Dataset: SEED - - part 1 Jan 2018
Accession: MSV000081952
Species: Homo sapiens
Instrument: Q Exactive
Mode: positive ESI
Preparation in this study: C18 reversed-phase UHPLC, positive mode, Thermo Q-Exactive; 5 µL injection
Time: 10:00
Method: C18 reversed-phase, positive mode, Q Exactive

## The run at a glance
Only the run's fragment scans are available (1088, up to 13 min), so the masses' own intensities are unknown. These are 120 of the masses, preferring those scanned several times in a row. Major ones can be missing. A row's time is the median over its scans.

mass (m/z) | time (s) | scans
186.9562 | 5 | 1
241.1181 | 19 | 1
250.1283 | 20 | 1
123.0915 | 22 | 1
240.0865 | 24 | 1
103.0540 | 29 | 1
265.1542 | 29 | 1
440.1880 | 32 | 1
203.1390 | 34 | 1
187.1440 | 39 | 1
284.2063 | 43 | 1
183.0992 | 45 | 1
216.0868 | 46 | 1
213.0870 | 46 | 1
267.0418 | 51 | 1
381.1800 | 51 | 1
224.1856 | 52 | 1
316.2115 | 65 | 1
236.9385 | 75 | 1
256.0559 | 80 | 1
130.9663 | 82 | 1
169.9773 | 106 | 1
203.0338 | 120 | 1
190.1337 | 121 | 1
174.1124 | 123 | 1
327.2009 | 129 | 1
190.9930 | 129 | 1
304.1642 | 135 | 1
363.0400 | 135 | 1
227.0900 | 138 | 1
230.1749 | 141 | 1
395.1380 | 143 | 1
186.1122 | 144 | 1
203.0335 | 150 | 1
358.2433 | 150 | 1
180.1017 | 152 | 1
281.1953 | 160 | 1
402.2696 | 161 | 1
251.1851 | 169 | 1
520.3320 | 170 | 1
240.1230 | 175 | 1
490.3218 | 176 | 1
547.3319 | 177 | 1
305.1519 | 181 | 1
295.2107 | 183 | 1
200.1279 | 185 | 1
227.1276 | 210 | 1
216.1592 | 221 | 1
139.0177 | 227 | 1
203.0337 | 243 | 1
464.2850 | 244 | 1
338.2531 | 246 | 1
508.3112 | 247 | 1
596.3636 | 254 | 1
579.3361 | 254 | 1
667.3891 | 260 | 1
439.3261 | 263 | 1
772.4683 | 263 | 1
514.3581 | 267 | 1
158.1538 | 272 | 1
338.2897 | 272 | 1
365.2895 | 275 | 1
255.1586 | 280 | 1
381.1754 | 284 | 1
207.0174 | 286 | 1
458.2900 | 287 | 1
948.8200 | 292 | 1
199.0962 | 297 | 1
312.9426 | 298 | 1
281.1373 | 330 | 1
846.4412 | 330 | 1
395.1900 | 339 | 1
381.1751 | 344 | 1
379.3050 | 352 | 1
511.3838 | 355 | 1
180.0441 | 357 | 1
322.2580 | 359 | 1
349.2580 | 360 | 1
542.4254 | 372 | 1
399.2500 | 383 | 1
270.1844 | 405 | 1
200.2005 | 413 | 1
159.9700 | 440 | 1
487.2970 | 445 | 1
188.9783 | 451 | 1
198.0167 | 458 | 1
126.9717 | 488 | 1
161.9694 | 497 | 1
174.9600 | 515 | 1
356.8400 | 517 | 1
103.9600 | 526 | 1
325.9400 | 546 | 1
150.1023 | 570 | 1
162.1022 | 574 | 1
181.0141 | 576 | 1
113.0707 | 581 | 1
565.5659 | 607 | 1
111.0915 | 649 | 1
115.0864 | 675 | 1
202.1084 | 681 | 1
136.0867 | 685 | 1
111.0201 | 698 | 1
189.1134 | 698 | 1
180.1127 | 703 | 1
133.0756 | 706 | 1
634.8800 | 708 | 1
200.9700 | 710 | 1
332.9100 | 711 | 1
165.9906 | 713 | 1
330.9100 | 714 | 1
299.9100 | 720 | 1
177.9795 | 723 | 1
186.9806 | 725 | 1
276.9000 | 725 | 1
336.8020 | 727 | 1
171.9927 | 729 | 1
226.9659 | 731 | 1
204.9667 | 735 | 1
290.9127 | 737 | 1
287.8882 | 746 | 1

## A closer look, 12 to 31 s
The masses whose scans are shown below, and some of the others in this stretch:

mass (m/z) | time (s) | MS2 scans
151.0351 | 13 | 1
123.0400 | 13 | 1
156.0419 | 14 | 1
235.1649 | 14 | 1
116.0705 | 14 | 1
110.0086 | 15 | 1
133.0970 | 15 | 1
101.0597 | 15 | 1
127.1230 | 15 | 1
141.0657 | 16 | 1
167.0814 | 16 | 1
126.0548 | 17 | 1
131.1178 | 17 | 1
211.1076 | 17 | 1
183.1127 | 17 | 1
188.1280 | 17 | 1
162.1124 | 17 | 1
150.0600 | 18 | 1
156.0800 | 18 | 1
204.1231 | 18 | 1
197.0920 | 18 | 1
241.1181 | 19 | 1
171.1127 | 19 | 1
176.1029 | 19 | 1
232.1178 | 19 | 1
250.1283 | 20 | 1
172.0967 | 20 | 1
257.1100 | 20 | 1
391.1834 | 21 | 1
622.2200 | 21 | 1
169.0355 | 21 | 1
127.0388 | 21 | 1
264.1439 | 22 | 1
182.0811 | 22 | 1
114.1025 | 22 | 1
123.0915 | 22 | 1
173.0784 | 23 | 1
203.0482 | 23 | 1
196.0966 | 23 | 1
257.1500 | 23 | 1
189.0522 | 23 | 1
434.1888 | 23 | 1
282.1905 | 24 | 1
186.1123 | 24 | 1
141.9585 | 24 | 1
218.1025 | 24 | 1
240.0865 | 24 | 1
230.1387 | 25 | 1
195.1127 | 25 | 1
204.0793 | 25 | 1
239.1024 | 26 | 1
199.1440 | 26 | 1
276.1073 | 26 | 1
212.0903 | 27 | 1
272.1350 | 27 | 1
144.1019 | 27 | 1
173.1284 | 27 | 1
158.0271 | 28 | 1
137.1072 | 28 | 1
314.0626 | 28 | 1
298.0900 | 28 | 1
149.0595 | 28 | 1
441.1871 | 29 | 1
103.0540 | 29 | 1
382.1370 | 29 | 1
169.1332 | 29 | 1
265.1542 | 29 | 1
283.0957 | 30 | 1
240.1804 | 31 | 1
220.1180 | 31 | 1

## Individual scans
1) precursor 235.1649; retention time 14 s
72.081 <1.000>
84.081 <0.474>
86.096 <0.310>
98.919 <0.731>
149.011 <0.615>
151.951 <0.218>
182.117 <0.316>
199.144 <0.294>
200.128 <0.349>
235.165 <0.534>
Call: Ion formula C10H23N2O4+; adduct and structure open. Another ion of the same compound would help confirm this. (p = 0.92).
Peak formulas, by exact mass:
- 235.165 = C10H23N2O4+ (precursor)
- 200.128 = C10H18NO3+ (H2O + NH3 lost)
- 199.144 = C10H19N2O2+ (2 H2O lost)
- 182.117 = C10H16NO2+ (2 H2O + NH3 lost)
- 86.096 = C5H12N+
- 84.081 = C5H10N+
- 72.081 = C4H10N+

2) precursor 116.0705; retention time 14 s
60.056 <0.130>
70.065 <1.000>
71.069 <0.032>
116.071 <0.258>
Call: Ion formula C5H10NO2+; adduct and structure open. (p = 1.00). Likely class: Carboxylic acids and derivatives. May be an in-source fragment.
Peak formulas, by exact mass:
- 116.071 = C5H10NO2+ (precursor)
- 70.065 = C4H8N+ (CH2O2 lost)

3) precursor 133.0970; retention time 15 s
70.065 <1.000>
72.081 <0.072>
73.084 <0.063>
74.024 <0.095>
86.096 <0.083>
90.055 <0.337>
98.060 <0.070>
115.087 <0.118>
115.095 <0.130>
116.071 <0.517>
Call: [M+H]+ of C5H12N2O2, probably Ornithine, NCCCC(N)C(=O)O. (p = 0.78). Likely class: Carboxylic acids and derivatives.
Possible structures for C5H12N2O2 [M+H]+ (probability):
- Ornithine, NCCCC(N)C(=O)O 0.78
- other 0.22
Peak formulas, by exact mass:
- 116.071 = C5H10NO2+ (NH3 lost)
- 115.087 = C5H11N2O+ (H2O lost)
- 98.060 = C5H8NO+ (H2O + NH3 lost)
- 90.055 = C3H8NO2+ (C2H5N lost)
- 74.024 = C2H4NO2+ (C3H9N lost)
- 72.081 = C4H10N+ (CH3NO2 lost)
- 70.065 = C4H8N+ (CH5NO2 lost)

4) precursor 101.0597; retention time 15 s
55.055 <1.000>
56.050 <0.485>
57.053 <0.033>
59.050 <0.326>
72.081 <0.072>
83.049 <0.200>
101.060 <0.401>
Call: Ion formula C5H9O2+; adduct and structure open. May be an in-source fragment. (p = 1.00).
Peak formulas, by exact mass:
- 101.060 = C5H9O2+ (precursor)
- 83.049 = C5H7O+ (H2O lost)
- 59.050 = C3H7O+ (C2H2O lost)
- 55.055 = C4H7+ (CH2O2 lost)

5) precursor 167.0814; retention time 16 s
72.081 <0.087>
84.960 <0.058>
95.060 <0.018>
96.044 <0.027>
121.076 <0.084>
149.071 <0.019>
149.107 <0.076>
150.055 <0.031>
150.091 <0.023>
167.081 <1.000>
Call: Ion formula C8H11N2O2+; adduct and structure open.

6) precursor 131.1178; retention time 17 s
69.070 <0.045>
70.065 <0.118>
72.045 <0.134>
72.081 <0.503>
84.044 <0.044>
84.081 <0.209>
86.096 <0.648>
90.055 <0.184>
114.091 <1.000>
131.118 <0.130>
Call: Neutral formula C6H14N2O ([M+H]+); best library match N-acetylputrescine, SMILES CC(=O)NCCCCN. Compound class: Carboximidic acids and derivatives.
Peak formulas, by exact mass:
- 131.118 = C6H15N2O+ (precursor)
- 114.091 = C6H12NO+ (NH3 lost)
- 86.096 = C5H12N+ (CH3NO lost)
- 84.081 = C5H10N+ (CH5NO lost)
- 72.081 = C4H10N+ (piece *CCCCN)
- 72.045 = C3H6NO+ (C3H9N lost)

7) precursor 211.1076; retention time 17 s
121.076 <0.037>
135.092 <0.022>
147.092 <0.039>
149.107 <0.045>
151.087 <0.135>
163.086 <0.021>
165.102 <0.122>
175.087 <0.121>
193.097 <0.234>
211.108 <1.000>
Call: Ion formula C10H15N2O3+; adduct and structure open. (p = 0.99).
Peak formulas, by exact mass:
- 211.108 = C10H15N2O3+ (precursor)
- 193.097 = C10H13N2O2+ (H2O lost)
- 175.087 = C10H11N2O+ (2 H2O lost)
- 165.102 = C9H13N2O+ (CH2O2 lost)
- 163.086 = C9H11N2O+ (CH4O2 lost)
- 151.087 = C8H11N2O+ (C2H4O2 lost)
- 149.107 = C9H13N2+ (CH2O3 lost)
- 147.092 = C9H11N2+ (CH2O2 + H2O lost)
- 135.092 = C8H11N2+ (C2H4O3 lost)
- 121.076 = C7H9N2+ (C3H6O3 lost)

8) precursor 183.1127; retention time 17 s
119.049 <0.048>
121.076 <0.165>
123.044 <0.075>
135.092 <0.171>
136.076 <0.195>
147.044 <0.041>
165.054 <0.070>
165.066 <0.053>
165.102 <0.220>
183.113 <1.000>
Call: Likely formula C9H14N2O2 ([M+H]+, ion C9H15N2O2+). (p = 0.80).
Peak formulas, by exact mass:
- 183.113 = C9H15N2O2+ (precursor)
- 165.102 = C9H13N2O+ (H2O lost)
- 136.076 = C8H10NO+ (CH5NO lost)
- 135.092 = C8H11N2+ (CH4O2 lost)
- 123.044 = C7H7O2+ (C2H8N2 lost)
- 121.076 = C7H9N2+ (C2H6O2 lost)
- 119.049 = C8H7O+

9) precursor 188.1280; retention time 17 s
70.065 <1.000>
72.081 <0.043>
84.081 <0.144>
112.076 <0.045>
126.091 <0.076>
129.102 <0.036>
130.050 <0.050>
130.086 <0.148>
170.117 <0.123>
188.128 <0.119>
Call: Likely formula C9H17NO3 ([M+H]+, ion C9H18NO3+). (p = 0.85).
Peak formulas, by exact mass:
- 188.128 = C9H18NO3+ (precursor)
- 170.117 = C9H16NO2+ (H2O lost)
- 130.086 = C6H12NO2+ (C3H6O lost)
- 130.050 = C5H8NO3+ (C4H10 lost)
- 126.091 = C7H12NO+ (C2H6O2 lost)
- 112.076 = C6H10NO+ (C3H8O2 lost)
- 84.081 = C5H10N+
- 72.081 = C4H10N+
- 70.065 = C4H8N+

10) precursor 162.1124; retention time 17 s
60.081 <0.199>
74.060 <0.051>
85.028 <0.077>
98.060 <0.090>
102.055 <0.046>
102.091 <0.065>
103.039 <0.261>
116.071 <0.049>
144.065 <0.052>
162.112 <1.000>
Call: Ion formula C7H16NO3+; adduct and structure open. (p = 1.00).
Peak formulas, by exact mass:
- 162.112 = C7H16NO3+ (precursor)
- 116.071 = C5H10NO2+ (C2H6O lost)
- 103.039 = C4H7O3+ (C3H9N lost)
- 102.091 = C5H12NO+ (C2H4O2 lost)
- 102.055 = C4H8NO2+ (C3H8O lost)
- 98.060 = C5H8NO+
- 85.028 = C4H5O2+
- 74.060 = C3H8NO+ (C4H8O2 lost)
- 60.081 = C3H10N+

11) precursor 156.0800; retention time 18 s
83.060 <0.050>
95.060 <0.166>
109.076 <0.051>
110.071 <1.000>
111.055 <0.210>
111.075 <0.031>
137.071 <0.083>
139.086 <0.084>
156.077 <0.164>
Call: No formula scored well. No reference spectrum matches.

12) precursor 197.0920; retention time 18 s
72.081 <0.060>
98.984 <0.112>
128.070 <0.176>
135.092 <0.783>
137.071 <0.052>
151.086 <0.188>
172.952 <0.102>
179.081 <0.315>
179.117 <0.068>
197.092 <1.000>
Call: Ion formula C9H13N2O3+; adduct and structure open. (p = 1.00).
Possible structures for C9H9NO3 [M+NH4]+ (probability):
- O=C(O)CCC(=O)c1cccnc1 0.14
- other 0.86
Peak formulas, by exact mass:
- 197.092 = C9H13N2O3+ (precursor)
- 179.081 = C9H11N2O2+ (H2O lost)
- 151.086 = C8H11N2O+ (CH2O2 lost)
- 137.071 = C7H9N2O+ (C2H4O2 lost)
- 135.092 = C8H11N2+ (CH2O3 lost)
- 128.070 = C6H10NO2+ (C3H3NO lost)
- 72.081 = C4H10N+

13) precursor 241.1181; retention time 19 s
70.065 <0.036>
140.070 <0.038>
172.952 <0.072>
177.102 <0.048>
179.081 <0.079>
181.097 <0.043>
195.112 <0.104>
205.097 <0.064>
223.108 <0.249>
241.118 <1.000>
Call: Likely formula C11H16N2O4 ([M+H]+, ion C11H17N2O4+). (p = 0.82).
Peak formulas, by exact mass:
- 241.118 = C11H17N2O4+ (precursor)
- 223.108 = C11H15N2O3+ (H2O lost)
- 205.097 = C11H13N2O2+ (2 H2O lost)
- 195.112 = C10H15N2O2+ (CH2O2 lost)
- 181.097 = C9H13N2O2+ (C2H4O2 lost)
- 179.081 = C9H11N2O2+ (C2H6O2 lost)
- 177.102 = C10H13N2O+ (CH2O2 + H2O lost)
- 140.070 = C7H10NO2+
- 70.065 = C4H8N+

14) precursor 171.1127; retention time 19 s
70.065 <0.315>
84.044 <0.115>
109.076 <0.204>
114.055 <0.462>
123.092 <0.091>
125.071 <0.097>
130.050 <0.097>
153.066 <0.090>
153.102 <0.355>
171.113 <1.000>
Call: Ion formula C8H15N2O2+; adduct and structure open. (p = 0.98).
Peak formulas, by exact mass:
- 171.113 = C8H15N2O2+ (precursor)
- 153.102 = C8H13N2O+ (H2O lost)
- 125.071 = C6H9N2O+ (C2H6O lost)
- 123.092 = C7H11N2+ (CH4O2 lost)
- 114.055 = C5H8NO2+ (C3H7N lost)
- 109.076 = C6H9N2+ (C2H6O2 lost)
- 84.044 = C4H6NO+ (C4H9NO lost)
- 70.065 = C4H8N+

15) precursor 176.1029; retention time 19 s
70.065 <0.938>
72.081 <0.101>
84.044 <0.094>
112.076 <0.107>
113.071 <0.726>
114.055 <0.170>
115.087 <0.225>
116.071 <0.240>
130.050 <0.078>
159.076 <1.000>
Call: C6H13N3O3, seen as [M+H]+. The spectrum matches Citrulline, NC(=O)NCCCC(N)C(=O)O (MSI level 2). (Carboxylic acids and derivatives).
Peak formulas, by exact mass:
- 159.076 = C6H11N2O3+ (NH3 lost)
- 116.071 = C5H10NO2+ (piece *CCCC(N)C(=O)O)
- 115.087 = C5H11N2O+ (CH3NO2 lost)
- 114.055 = C5H8NO2+ (CH6N2O lost)
- 113.071 = C5H9N2O+ (CH5NO2 lost)
- 70.065 = C4H8N+

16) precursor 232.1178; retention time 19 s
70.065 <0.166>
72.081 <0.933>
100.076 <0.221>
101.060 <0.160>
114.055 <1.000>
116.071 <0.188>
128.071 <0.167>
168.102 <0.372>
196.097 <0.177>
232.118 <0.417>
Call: Ion formula C10H18NO5+; adduct and structure open. (p = 0.99).
Peak formulas, by exact mass:
- 232.118 = C10H18NO5+ (precursor)
- 196.097 = C10H14NO3+ (2 H2O lost)
- 168.102 = C9H14NO2+ (CH2O2 + H2O lost)
- 128.071 = C6H10NO2+
- 116.071 = C5H10NO2+
- 114.055 = C5H8NO2+
- 101.060 = C5H9O2+
- 100.076 = C5H10NO+
- 72.081 = C4H10N+
- 70.065 = C4H8N+

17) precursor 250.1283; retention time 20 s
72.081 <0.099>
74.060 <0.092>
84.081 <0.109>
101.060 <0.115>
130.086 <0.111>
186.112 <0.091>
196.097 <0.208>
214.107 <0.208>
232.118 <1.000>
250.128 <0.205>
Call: Likely formula C10H19NO6 ([M+H]+, ion C10H20NO6+). (p = 0.91).
Possible structures for C10H19NO6 [M+H]+ (probability):
- CC(C)C(NCC1(O)OCC(O)C1O)C(=O)O (in silico) 0.12
- CC(C)C(NCC(=O)C(O)C(O)CO)C(=O)O 0.08
- other 0.80
Peak formulas, by exact mass:
- 250.128 = C10H20NO6+ (precursor)
- 232.118 = C10H18NO5+ (H2O lost)
- 214.107 = C10H16NO4+ (2 H2O lost)
- 196.097 = C10H14NO3+ (3 H2O lost)
- 186.112 = C9H16NO3+ (CH2O2 + H2O lost)
- 130.086 = C6H12NO2+
- 101.060 = C5H9O2+
- 84.081 = C5H10N+
- 74.060 = C3H8NO+
- 72.081 = C4H10N+

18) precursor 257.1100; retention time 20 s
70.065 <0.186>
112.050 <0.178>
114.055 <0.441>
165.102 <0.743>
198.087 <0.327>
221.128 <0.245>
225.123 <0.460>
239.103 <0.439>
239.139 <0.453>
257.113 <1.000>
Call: Small ions: 114.055 C5H8NO2+, 70.065 C4H8N+. Possible markers: 70.065 (proline immonium). No formula scored well. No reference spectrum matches.

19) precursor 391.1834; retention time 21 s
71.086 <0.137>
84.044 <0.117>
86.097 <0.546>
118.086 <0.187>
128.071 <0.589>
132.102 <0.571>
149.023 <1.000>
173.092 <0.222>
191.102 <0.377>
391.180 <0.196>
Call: Tentatively alanyl-gamma-glutamyl-meso-diaminopimelic acid, CC(N)C(=O)NC(CCC(=O)NC(CCCC(N)C(=O)O)C(=O)O)C(=O)O or a related isomer (C15H26N4O8, [M+H]+). (p = 0.53).
Peak formulas, by exact mass:
- 391.180 = C15H27N4O8+ (precursor)
- 191.102 = C7H15N2O4+
- 173.092 = C7H13N2O3+
- 149.023 = C8H5O3+
- 132.102 = C6H14NO2+
- 128.071 = C6H10NO2+
- 118.086 = C5H12NO2+
- 86.097 = C5H12N+
- 84.044 = C4H6NO+
- 71.086 = C5H11+

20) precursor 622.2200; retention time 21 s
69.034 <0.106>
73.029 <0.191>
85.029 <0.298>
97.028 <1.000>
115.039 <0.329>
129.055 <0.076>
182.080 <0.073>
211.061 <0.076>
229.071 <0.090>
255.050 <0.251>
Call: Likely formula C22H36O19 ([M+NH4]+, ion C22H40NO19+). (p = 0.97). Likely class: Organooxygen compounds.
Peak formulas, by exact mass:
- 255.050 = C11H11O7+
- 229.071 = C10H13O6+
- 211.061 = C10H11O5+
- 182.080 = C9H12NO3+
- 129.055 = C6H9O3+
- 115.039 = C5H7O3+
- 97.028 = C5H5O2+
- 85.029 = C4H5O2+
- 73.029 = C3H5O2+
- 69.034 = C4H5O+

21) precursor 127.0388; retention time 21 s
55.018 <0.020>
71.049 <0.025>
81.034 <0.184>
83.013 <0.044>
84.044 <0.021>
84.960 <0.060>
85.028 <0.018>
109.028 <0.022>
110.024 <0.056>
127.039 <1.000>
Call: Ion formula C6H7O3+; adduct and structure open. (p = 0.99).
Peak formulas, by exact mass:
- 127.039 = C6H7O3+ (precursor)
- 109.028 = C6H5O2+ (H2O lost)
- 85.028 = C4H5O2+ (C2H2O lost)
- 83.013 = C4H3O2+ (C2H4O lost)
- 81.034 = C5H5O+ (CH2O2 lost)
- 71.049 = C4H7O+ (C2O2 lost)
- 55.018 = C3H3O+ (C3H4O2 lost)

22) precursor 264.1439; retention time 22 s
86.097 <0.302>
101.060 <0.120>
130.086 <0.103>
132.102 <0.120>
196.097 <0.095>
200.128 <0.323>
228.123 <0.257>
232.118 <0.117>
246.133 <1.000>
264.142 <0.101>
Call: Likely formula C11H21NO6 ([M+H]+, ion C11H22NO6+). (p = 0.92).
Peak formulas, by exact mass:
- 264.142 = C11H22NO6+ (precursor)
- 246.133 = C11H20NO5+ (H2O lost)
- 232.118 = C10H18NO5+ (CH4O lost)
- 228.123 = C11H18NO4+ (2 H2O lost)
- 200.128 = C10H18NO3+ (CH2O2 + H2O lost)
- 196.097 = C10H14NO3+
- 132.102 = C6H14NO2+
- 130.086 = C6H12NO2+
- 101.060 = C5H9O2+
- 86.097 = C5H12N+

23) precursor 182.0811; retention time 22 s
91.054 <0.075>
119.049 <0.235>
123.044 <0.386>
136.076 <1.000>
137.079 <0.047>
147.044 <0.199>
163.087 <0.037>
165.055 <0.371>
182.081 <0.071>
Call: Putatively Tyrosine (C9H11NO3, [M+H]+): NC(Cc1ccc(O)cc1)C(=O)O. (Organic acids and derivatives / Carboxylic acids and derivatives).
Peak formulas, by exact mass:
- 182.081 = C9H12NO3+ (precursor)
- 165.055 = C9H9O3+ (NH3 lost)
- 147.044 = C9H7O2+ (H2O + NH3 lost)
- 136.076 = C8H10NO+ (CH2O2 lost)
- 123.044 = C7H7O2+ (C2H5NO lost)
- 119.049 = C8H7O+ (CH5NO2 lost)
- 91.054 = C7H7+ (C2H5NO3 lost)

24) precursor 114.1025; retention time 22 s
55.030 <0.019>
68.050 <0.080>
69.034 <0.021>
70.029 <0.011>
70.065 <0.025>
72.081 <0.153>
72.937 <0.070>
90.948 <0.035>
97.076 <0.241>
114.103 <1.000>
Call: Likely formula C5H11N3 ([M+H]+, ion C5H12N3+). (p = 0.92).
Possible structures for C5H11N3 [M+H]+ (probability):
- 2-but-3-enylguanidine, C=CCCN=C(N)N 0.05
- pyrrolidine-1-carboximidamide, N=C(N)N1CCCC1 0.05
- 4,5,6,7-tetrahydro-1H-1,3-diazepin-2-amine, NC1=NCCCCN1 0.03
- other 0.87
Peak formulas, by exact mass:
- 114.103 = C5H12N3+ (precursor)
- 97.076 = C5H9N2+ (NH3 lost)
- 72.081 = C4H10N+ (CH2N2 lost)
- 70.065 = C4H8N+ (CH4N2 lost)
- 68.050 = C4H6N+ (CH6N2 lost)
- 55.030 = C2H3N2+ (C3H9N lost)

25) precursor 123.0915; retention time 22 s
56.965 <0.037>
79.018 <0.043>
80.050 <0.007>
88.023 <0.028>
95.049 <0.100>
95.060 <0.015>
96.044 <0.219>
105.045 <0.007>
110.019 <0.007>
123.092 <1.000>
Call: Tentative composition C7H11N2+.

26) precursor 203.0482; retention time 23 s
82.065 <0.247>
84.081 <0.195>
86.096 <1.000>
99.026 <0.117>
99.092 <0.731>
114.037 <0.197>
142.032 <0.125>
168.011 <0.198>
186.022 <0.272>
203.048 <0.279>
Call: Losses from the precursor: NH3 to 186.022, H2O + NH3 to 168.011. Small ions: 99.092 C5H11N2+, 84.081 C5H10N+, 82.065 C5H8N+. Possible markers: 84.081 (lysine or pipecolate immonium). No formula scored well. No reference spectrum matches.

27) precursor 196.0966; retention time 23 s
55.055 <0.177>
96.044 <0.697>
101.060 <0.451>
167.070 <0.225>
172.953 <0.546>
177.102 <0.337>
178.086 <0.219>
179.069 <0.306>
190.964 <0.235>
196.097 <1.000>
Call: Ion formula C10H14NO3+; adduct and structure open. (p = 0.99).
Peak formulas, by exact mass:
- 196.097 = C10H14NO3+ (precursor)
- 179.069 = C10H11O3+ (NH3 lost)
- 178.086 = C10H12NO2+ (H2O lost)
- 167.070 = C9H11O3+ (CH3N lost)
- 101.060 = C5H9O2+ (C5H5NO lost)
- 96.044 = C5H6NO+
- 55.055 = C4H7+

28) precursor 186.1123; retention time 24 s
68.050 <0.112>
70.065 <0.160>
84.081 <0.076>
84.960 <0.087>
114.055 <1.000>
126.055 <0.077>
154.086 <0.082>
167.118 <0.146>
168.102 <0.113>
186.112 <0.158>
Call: Ion formula C9H16NO3+; adduct and structure open. (p = 0.99).
Peak formulas, by exact mass:
- 186.112 = C9H16NO3+ (precursor)
- 168.102 = C9H14NO2+ (H2O lost)
- 154.086 = C8H12NO2+ (CH4O lost)
- 126.055 = C6H8NO2+ (C3H8O lost)
- 114.055 = C5H8NO2+ (C4H8O lost)
- 84.081 = C5H10N+
- 70.065 = C4H8N+
- 68.050 = C4H6N+

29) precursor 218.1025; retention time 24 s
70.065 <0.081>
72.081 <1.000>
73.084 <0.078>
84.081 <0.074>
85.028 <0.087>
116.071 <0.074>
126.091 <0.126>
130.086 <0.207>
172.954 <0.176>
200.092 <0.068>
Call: Likely formula C9H15NO5 ([M+H]+, ion C9H16NO5+). (p = 0.75).
Peak formulas, by exact mass:
- 200.092 = C9H14NO4+ (H2O lost)
- 130.086 = C6H12NO2+ (C3H4O3 lost)
- 126.091 = C7H12NO+ (C2H4O4 lost)
- 116.071 = C5H10NO2+
- 85.028 = C4H5O2+
- 84.081 = C5H10N+
- 72.081 = C4H10N+
- 70.065 = C4H8N+

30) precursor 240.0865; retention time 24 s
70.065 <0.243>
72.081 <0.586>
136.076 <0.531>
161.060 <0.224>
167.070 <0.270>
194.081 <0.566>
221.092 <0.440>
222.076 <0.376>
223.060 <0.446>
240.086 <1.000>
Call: Likely formula C11H13NO5 ([M+H]+, ion C11H14NO5+). (p = 0.84).
Peak formulas, by exact mass:
- 240.086 = C11H14NO5+ (precursor)
- 223.060 = C11H11O5+ (NH3 lost)
- 222.076 = C11H12NO4+ (H2O lost)
- 194.081 = C10H12NO3+ (CH2O2 lost)
- 167.070 = C9H11O3+ (C2H3NO2 lost)
- 161.060 = C10H9O2+ (CH5NO3 lost)
- 136.076 = C8H10NO+
- 72.081 = C4H10N+
- 70.065 = C4H8N+

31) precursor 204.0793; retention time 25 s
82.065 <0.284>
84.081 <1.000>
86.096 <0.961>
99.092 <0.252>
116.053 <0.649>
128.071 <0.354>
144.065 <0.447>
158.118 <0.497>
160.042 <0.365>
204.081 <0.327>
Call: Small ions: 128.071 C6H10NO2+, 99.092 C5H11N2+, 86.096 C5H12N+, 84.081 C5H10N+, 82.065 C5H8N+. Possible markers: 86.096 (leucine or isoleucine immonium), 84.081 (lysine or pipecolate immonium). No formula scored well. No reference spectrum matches.

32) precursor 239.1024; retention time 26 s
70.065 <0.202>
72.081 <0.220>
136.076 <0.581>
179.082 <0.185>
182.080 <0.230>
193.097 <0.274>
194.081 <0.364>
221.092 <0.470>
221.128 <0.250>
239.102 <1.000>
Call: Ion formula C11H15N2O4+; adduct and structure open. (p = 1.00). Likely class: Carboxylic acids and derivatives.
Peak formulas, by exact mass:
- 239.102 = C11H15N2O4+ (precursor)
- 221.092 = C11H13N2O3+ (H2O lost)
- 194.081 = C10H12NO3+ (CH3NO lost)
- 193.097 = C10H13N2O2+ (CH2O2 lost)
- 182.080 = C9H12NO3+ (C2H3NO lost)
- 179.082 = C9H11N2O2+ (C2H4O2 lost)
- 136.076 = C8H10NO+
- 72.081 = C4H10N+
- 70.065 = C4H8N+

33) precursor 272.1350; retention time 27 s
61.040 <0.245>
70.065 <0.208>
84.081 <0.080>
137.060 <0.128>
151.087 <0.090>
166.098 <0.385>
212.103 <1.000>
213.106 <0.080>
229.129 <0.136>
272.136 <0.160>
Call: Likely formula C10H17N5O4 ([M+H]+, ion C10H18N5O4+). (p = 0.84). Likely class: Carboxylic acids and derivatives.
Peak formulas, by exact mass:
- 272.136 = C10H18N5O4+ (precursor)
- 229.129 = C9H17N4O3+ (HNCO lost)
- 212.103 = C9H14N3O3+ (CH4N2O lost)
- 166.098 = C8H12N3O+
- 151.087 = C8H11N2O+
- 84.081 = C5H10N+
- 70.065 = C4H8N+

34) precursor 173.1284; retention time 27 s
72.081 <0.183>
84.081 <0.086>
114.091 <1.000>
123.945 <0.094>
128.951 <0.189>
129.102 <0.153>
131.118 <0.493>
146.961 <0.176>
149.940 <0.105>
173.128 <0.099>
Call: [M+H]+, C8H16N2O2, CC(=O)NCCCCNC(C)=O, N-(4-acetamidobutyl)acetamide [level 2]. Class: Organic acids and derivatives / Carboxylic acids and derivatives.
Peak formulas, by exact mass:
- 173.128 = C8H17N2O2+ (precursor)
- 131.118 = C6H15N2O+ (C2H2O lost)
- 129.102 = C6H13N2O+ (C2H4O lost)
- 114.091 = C6H12NO+ (piece *CCCCNC(C)=O)
- 84.081 = C5H10N+ (C3H7NO2 lost)
- 72.081 = C4H10N+

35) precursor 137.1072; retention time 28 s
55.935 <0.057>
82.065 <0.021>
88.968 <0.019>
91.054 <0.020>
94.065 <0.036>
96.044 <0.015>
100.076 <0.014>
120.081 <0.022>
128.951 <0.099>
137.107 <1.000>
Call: Tentative composition C8H13N2+. This scan alone may not settle the call.

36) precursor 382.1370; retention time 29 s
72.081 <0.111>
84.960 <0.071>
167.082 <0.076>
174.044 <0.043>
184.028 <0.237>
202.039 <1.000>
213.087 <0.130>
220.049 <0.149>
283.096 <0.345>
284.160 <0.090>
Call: Small ions: 167.082 C8H11N2O2+, 72.081 C4H10N+. Candidate ion formulas, none certain: C13H25N3O8P+ 0.27. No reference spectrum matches.

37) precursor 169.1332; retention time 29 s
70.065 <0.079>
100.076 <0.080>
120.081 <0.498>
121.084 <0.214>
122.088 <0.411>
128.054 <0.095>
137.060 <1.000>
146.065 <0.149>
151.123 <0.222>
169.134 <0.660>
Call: Ion formula C9H17N2O+; adduct and structure open. This scan alone may not settle the call. Much of the strong signal is not assigned to this ion.

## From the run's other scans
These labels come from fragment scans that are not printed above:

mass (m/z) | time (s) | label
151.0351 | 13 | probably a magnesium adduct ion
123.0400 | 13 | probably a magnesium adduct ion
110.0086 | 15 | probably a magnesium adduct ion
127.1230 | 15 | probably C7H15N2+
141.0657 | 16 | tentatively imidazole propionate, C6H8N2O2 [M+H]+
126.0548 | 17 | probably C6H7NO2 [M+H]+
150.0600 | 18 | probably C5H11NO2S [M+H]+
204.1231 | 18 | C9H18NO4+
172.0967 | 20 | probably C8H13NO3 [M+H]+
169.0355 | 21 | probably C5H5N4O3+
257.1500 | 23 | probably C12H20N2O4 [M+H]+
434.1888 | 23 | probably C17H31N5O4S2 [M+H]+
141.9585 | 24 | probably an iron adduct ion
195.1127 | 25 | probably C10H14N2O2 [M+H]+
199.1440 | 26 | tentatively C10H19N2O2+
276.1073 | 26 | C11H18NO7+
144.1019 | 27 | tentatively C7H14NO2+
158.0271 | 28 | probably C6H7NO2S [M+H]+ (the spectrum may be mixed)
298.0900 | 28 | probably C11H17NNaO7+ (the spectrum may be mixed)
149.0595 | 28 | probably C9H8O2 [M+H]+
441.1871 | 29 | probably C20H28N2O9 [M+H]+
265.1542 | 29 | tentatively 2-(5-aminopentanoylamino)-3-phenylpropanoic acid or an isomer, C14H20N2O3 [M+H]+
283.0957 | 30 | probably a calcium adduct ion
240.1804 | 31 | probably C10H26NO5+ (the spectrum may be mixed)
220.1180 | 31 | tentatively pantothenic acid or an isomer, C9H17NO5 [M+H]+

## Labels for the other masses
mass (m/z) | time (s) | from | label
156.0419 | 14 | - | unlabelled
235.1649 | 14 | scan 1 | probably C10H23N2O4+
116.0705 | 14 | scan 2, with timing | probably [M+H-NH3]+ of the molecule that gives 133.0970 (likely Ornithine)
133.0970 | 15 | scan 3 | likely Ornithine, C5H12N2O2 [M+H]+
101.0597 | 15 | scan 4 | C5H9O2+
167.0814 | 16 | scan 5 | probably C8H11N2O2+
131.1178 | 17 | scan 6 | putatively N-acetylputrescine, C6H14N2O [M+H]+
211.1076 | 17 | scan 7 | C10H15N2O3+
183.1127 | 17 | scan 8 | probably C9H14N2O2 [M+H]+
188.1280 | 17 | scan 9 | probably C9H17NO3 [M+H]+
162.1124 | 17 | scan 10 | C7H16NO3+
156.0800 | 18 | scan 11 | unlabelled
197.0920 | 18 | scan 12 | C9H13N2O3+
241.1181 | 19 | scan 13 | probably C11H16N2O4 [M+H]+
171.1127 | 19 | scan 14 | C8H15N2O2+
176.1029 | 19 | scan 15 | putatively Citrulline, C6H13N3O3 [M+H]+
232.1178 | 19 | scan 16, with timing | probably [M+H-H2O]+ of the molecule that gives 250.1283 (C10H19NO6)
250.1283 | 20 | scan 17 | probably C10H19NO6 [M+H]+
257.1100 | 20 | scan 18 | unlabelled
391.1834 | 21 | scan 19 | tentatively alanyl-gamma-glutamyl-meso-diaminopimelic acid or an isomer, C15H26N4O8 [M+H]+
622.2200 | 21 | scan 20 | probably C22H36O19 [M+NH4]+
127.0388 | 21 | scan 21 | C6H7O3+
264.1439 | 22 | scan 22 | probably C11H21NO6 [M+H]+
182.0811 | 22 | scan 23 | putatively Tyrosine, C9H11NO3 [M+H]+
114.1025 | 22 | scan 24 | probably C5H11N3 [M+H]+
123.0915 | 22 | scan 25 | tentatively C7H11N2+
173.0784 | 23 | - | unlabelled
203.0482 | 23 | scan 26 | unlabelled
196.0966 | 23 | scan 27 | C10H14NO3+
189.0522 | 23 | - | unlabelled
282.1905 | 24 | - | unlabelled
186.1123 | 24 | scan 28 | C9H16NO3+
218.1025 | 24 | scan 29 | probably C9H15NO5 [M+H]+
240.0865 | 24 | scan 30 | probably C11H13NO5 [M+H]+
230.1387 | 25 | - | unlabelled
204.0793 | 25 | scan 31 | unlabelled
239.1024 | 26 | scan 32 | C11H15N2O4+
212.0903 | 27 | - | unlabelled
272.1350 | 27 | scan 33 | probably C10H17N5O4 [M+H]+
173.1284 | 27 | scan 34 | putatively N-(4-acetamidobutyl)acetamide, C8H16N2O2 [M+H]+
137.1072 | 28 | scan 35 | tentatively C8H13N2+
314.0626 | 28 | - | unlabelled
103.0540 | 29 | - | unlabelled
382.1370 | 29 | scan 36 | unlabelled
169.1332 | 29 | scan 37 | probably C9H17N2O+ (the spectrum may be mixed)

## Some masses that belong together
- At 15 s, 2 masses probably come from one molecule, likely Ornithine (C5H12N2O2): 133.0970 [M+H]+ and 116.0705 [M+H-NH3]+.
- At 20 s, 2 masses probably come from one molecule, C10H19NO6: 250.1283 [M+H]+ and 232.1178 [M+H-H2O]+.